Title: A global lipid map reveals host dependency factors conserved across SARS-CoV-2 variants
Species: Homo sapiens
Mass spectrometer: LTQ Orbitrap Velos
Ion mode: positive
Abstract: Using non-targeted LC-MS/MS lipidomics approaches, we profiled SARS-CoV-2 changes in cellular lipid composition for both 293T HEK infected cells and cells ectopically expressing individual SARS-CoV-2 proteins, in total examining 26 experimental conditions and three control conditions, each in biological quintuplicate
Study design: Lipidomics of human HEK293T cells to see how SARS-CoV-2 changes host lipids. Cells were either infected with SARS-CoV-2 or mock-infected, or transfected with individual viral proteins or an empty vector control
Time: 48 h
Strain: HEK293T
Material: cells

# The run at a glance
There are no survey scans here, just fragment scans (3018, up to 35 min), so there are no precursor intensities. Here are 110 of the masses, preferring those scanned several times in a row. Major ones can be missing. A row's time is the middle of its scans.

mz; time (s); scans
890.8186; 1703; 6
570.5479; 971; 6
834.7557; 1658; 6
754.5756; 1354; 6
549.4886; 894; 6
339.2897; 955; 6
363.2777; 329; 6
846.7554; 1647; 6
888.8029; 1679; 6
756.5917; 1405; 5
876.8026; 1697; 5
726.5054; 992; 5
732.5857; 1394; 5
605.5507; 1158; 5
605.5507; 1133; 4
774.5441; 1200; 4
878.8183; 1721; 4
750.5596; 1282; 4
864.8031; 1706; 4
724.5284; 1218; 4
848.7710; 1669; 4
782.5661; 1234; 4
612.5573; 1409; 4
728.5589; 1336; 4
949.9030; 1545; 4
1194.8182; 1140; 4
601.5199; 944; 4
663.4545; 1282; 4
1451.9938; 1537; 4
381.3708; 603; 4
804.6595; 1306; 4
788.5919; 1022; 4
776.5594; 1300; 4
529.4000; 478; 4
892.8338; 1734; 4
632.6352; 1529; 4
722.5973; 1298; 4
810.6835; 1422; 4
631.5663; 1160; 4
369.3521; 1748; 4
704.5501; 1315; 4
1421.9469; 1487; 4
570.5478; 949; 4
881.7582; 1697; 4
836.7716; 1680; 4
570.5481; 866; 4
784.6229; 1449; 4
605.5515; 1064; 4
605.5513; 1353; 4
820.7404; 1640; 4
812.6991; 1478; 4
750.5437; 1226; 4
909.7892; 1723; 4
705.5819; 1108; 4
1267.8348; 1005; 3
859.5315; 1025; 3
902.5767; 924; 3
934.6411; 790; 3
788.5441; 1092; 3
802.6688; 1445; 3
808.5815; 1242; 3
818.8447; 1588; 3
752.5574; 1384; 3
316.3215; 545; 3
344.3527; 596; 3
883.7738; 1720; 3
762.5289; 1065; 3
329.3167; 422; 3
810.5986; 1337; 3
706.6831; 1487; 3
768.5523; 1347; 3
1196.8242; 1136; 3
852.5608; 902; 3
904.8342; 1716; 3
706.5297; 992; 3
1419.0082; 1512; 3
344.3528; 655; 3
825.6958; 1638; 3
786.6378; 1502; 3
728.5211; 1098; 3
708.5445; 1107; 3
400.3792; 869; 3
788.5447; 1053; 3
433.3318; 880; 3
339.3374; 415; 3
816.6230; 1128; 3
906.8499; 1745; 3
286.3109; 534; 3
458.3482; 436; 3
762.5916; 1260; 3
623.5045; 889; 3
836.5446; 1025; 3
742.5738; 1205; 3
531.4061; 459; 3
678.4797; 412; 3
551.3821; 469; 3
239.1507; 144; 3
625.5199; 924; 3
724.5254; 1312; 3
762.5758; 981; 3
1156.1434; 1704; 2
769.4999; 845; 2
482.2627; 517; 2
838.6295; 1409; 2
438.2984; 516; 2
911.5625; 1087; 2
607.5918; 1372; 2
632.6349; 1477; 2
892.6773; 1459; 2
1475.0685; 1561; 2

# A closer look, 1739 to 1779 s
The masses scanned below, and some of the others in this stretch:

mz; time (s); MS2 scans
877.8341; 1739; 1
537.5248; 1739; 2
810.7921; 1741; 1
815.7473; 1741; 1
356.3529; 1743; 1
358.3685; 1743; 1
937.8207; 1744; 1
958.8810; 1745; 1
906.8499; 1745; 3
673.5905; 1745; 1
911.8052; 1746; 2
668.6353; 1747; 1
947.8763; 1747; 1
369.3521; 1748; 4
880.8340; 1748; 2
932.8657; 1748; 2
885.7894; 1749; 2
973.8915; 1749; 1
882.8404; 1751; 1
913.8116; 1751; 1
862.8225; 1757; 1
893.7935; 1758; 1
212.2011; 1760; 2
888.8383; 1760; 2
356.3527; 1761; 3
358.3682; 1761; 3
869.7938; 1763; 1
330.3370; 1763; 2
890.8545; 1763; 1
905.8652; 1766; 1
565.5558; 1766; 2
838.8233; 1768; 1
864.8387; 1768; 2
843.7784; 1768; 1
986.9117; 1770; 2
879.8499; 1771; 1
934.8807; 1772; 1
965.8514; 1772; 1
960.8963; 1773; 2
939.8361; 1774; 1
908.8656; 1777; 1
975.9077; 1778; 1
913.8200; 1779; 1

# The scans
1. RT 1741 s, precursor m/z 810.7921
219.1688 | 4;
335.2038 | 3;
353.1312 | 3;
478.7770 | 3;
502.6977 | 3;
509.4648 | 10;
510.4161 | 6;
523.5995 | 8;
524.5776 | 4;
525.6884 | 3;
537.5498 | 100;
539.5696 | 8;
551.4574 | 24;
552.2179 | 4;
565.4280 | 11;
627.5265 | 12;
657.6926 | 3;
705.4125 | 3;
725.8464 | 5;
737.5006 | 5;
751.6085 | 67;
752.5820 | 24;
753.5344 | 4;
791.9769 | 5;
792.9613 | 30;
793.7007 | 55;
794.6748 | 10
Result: Ion formula probably C51H104NO5+. Some main peaks are unassigned, so the spectrum may be mixed.

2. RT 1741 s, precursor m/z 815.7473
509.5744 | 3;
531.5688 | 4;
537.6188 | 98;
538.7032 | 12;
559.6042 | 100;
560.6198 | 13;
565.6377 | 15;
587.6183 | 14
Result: Ion formula probably C51H100NaO5+. Another ion of the same compound would help confirm this.

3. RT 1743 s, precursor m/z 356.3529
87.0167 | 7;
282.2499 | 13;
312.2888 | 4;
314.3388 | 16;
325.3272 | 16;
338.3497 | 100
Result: Ion formula C22H46NO2+; adduct and structure open. Some main peaks are unassigned, so the spectrum may be mixed.

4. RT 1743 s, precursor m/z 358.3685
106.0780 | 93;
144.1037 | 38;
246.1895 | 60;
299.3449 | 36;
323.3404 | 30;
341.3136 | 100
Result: Ion formula probably C22H48NO2+.

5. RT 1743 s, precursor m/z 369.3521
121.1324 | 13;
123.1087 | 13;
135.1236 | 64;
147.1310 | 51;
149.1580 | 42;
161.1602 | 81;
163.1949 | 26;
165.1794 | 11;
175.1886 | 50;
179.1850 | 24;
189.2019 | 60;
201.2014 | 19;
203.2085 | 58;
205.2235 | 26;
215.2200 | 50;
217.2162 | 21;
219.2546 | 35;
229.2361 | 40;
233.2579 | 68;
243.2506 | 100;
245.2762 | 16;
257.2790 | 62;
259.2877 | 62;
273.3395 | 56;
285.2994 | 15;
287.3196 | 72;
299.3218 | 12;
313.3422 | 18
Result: Ion formula C27H45+; adduct and structure open. This scan alone may not settle the call. Some main peaks are unassigned, so the spectrum may be mixed.

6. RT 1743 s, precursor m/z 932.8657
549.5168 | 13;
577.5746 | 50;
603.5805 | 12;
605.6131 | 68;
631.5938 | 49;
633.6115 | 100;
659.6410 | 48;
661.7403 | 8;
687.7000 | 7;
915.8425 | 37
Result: Ion formula probably C59H114NO6+.

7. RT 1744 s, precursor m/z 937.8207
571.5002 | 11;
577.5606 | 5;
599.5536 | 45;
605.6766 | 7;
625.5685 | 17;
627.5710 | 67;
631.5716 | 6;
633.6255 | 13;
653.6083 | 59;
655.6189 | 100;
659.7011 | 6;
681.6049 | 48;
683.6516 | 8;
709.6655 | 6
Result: Ion formula probably C61H109O6+. This scan alone may not settle the call.

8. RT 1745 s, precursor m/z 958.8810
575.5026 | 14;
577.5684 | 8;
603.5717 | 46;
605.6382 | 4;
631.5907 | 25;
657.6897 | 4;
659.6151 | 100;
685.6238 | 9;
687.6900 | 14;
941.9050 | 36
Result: Ion formula C61H116NO6+; adduct and structure open. This scan alone may not settle the call.

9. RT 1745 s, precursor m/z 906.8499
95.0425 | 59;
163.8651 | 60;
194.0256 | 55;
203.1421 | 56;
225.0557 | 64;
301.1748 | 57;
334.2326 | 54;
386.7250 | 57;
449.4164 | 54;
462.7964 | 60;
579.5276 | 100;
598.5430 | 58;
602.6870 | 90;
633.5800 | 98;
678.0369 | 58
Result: Ion formula C57H112NO6+; adduct and structure open.

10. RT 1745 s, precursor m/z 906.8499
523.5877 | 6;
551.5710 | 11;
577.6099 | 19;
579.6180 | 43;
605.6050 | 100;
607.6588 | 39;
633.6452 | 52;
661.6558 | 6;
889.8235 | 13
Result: Ion formula C57H112NO6+; adduct and structure open. This scan alone may not settle the call.

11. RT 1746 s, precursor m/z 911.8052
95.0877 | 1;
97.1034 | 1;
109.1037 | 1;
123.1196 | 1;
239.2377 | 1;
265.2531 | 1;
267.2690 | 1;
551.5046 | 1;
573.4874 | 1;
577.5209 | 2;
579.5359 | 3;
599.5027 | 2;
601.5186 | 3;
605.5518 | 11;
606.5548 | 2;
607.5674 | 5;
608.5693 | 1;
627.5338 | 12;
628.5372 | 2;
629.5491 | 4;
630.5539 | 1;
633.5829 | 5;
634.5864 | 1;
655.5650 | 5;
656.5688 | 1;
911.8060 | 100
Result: Likely formula C57H108O6 ([M+Na]+, ion C57H108NaO6+). (p = 0.86). Class: Glycerolipids.
Peak formulas, by exact mass:
  911.8060: precursor
  655.5650: C41H76NaO4+
  633.5829: C41H77O4+
  629.5491: C39H74NaO4+
  627.5338: C39H72NaO4+
  607.5674: C39H75O4+
  605.5518: C39H73O4+
  599.5027: C37H68NaO4+
  579.5359: C37H71O4+
  577.5209: C37H69O4+
  551.5046: C35H67O4+
  267.2690: C18H35O+
  265.2531: C18H33O+
  239.2377: C16H31O+

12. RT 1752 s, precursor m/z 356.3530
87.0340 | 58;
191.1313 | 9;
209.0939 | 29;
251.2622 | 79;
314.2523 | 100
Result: Ion formula C22H46NO2+; adduct and structure open. Some main peaks are unassigned, so the spectrum may be mixed.

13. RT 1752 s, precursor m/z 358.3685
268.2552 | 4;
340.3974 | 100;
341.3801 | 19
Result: Ion formula C22H48NO2+; adduct and structure open.

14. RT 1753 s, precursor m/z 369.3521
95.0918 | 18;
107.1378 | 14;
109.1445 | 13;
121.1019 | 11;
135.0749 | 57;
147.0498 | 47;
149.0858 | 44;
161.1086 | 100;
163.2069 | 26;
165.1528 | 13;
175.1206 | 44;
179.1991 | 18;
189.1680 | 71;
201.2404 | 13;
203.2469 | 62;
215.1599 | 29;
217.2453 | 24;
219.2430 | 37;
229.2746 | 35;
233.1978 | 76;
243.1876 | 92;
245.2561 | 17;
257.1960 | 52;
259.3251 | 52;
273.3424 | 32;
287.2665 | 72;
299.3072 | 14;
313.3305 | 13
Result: Ion formula C27H45+; adduct and structure open. This scan alone may not settle the call. Some main peaks are unassigned, so the spectrum may be mixed.

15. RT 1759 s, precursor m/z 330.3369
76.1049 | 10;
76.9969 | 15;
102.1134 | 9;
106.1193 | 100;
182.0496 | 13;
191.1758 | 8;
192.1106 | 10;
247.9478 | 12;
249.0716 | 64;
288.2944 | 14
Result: Ion formula probably C20H44NO2+. Some main peaks are unassigned, so the spectrum may be mixed.

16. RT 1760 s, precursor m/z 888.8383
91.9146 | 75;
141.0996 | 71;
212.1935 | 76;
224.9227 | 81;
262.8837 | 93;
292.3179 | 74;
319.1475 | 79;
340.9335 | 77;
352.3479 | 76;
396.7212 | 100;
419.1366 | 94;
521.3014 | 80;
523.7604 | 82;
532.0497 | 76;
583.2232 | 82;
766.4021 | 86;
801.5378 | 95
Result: Ion formula probably C57H110NO5+. This scan alone may not settle the call.

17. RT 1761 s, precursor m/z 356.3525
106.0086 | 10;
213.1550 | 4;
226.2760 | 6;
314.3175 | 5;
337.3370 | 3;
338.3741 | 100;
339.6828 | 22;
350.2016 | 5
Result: Ion formula C22H46NO2+; adduct and structure open. Some main peaks are unassigned, so the spectrum may be mixed.

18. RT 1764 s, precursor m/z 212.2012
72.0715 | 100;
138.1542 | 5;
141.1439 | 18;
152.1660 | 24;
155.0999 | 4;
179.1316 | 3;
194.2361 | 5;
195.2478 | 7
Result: Ion formula probably C13H26NO+. Some main peaks are unassigned, so the spectrum may be mixed.

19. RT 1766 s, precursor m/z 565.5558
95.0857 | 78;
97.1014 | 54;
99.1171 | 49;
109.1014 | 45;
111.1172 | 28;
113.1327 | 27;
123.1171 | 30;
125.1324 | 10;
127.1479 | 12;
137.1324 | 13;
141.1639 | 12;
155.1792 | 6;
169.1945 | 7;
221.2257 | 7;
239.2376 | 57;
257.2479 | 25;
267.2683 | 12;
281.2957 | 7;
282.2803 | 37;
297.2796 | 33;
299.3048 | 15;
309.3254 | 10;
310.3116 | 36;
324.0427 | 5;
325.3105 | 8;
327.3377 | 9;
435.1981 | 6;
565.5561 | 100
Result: Candidate ion formulas, none certain: C37H73O3+ 0.76. The first would be C37H72O3 as [M+H]+. Under C37H73O3+: peaks explained: 325.3105 C21H41O2+, 297.2796 C19H37O2+, 267.2683 C18H35O+, 257.2479 C16H33O2+, 239.2376 C16H31O+, 169.1945 C12H25+, 155.1792 C11H23+, 141.1639 C10H21+, 137.1324 C10H17+, 127.1479 C9H19+, 125.1324 C9H17+, 123.1171 C9H15+, 113.1327 C8H17+, 111.1172 C8H15+, 109.1014 C8H13+, 99.1171 C7H15+, 97.1014 C7H13+, 95.0857 C7H11+.

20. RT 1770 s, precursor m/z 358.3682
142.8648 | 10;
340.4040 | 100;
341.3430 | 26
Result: Ion formula C22H48NO2+; adduct and structure open.

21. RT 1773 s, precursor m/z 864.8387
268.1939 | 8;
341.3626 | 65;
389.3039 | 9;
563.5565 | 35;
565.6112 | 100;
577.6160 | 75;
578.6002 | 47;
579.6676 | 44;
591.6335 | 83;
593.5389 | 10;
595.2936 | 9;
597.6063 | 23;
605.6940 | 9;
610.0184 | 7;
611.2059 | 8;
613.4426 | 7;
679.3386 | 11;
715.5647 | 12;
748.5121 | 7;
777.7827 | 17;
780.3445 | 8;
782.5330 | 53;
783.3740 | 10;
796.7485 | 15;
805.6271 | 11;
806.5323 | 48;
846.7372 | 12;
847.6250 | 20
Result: Ion formula probably C55H110NO5+. This scan alone may not settle the call.

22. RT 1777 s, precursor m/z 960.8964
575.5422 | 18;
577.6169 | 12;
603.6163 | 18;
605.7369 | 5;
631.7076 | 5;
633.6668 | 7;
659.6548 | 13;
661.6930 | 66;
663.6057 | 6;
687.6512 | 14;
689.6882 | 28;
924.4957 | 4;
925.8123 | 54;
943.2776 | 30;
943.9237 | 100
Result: Ion formula probably C61H118NO6+. Some main peaks are unassigned, so the spectrum may be mixed.

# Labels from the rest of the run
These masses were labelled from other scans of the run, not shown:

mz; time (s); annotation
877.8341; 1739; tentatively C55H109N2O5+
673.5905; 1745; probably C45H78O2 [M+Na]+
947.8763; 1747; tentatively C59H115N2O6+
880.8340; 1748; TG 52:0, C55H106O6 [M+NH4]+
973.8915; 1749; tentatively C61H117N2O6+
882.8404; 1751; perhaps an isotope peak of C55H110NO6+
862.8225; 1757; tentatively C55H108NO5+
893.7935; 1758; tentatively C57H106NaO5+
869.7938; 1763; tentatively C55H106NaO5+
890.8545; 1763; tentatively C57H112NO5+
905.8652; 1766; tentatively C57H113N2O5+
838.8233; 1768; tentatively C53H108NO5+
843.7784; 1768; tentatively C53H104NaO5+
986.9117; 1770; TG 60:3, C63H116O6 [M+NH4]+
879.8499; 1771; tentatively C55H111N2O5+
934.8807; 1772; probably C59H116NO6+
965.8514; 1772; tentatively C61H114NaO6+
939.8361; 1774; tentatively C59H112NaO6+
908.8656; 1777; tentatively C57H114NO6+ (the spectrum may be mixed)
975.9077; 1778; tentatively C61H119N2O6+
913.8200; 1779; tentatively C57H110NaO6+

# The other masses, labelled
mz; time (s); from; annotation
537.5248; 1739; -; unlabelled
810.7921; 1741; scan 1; tentatively C51H104NO5+ (the spectrum may be mixed)
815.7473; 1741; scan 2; tentatively C51H100NaO5+
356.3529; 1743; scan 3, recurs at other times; probably C22H46NO2+ (the spectrum may be mixed) (perhaps background, or a peak's tail)
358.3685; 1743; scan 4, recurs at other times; tentatively C22H48NO2+ (perhaps background, or a peak's tail)
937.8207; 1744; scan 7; tentatively C61H109O6+
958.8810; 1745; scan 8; probably C61H116NO6+
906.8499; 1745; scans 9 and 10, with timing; probably [M+NH4]+ of the molecule that gives 911.8052 (C57H108O6)
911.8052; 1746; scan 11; probably C57H108O6 [M+Na]+
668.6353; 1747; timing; probably [M+NH4]+ of the molecule that gives 673.5905 (C45H78O2)
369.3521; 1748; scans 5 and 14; probably C27H45+ (the spectrum may be mixed)
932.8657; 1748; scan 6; tentatively C59H114NO6+
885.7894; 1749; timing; probably [M+Na]+ of the molecule that gives 880.8340 (TG 52:0)
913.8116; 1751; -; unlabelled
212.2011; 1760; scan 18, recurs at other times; tentatively C13H26NO+ (the spectrum may be mixed) (perhaps background, or a peak's tail)
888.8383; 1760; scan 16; tentatively C57H110NO5+
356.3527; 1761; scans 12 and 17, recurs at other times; probably C22H46NO2+ (the spectrum may be mixed) (perhaps background, or a peak's tail)
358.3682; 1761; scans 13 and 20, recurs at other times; probably C22H48NO2+ (perhaps background, or a peak's tail)
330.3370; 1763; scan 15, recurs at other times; tentatively C20H44NO2+ (the spectrum may be mixed) (perhaps background, or a peak's tail)
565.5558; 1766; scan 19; unlabelled
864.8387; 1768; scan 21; tentatively C55H110NO5+
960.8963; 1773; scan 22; tentatively C61H118NO6+ (the spectrum may be mixed)

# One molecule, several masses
- At 1745 s, 2 masses probably come from one molecule, C45H78O2: 673.5905 [M+Na]+ and 668.6353 [M+NH4]+.
- At 1746 s, 2 masses probably come from one molecule, C57H108O6: 911.8052 [M+Na]+ and 906.8499 [M+NH4]+.
- At 1748 s, 2 masses probably come from one molecule, TG 52:0 (C55H106O6): 880.8340 [M+NH4]+ and 885.7894 [M+Na]+.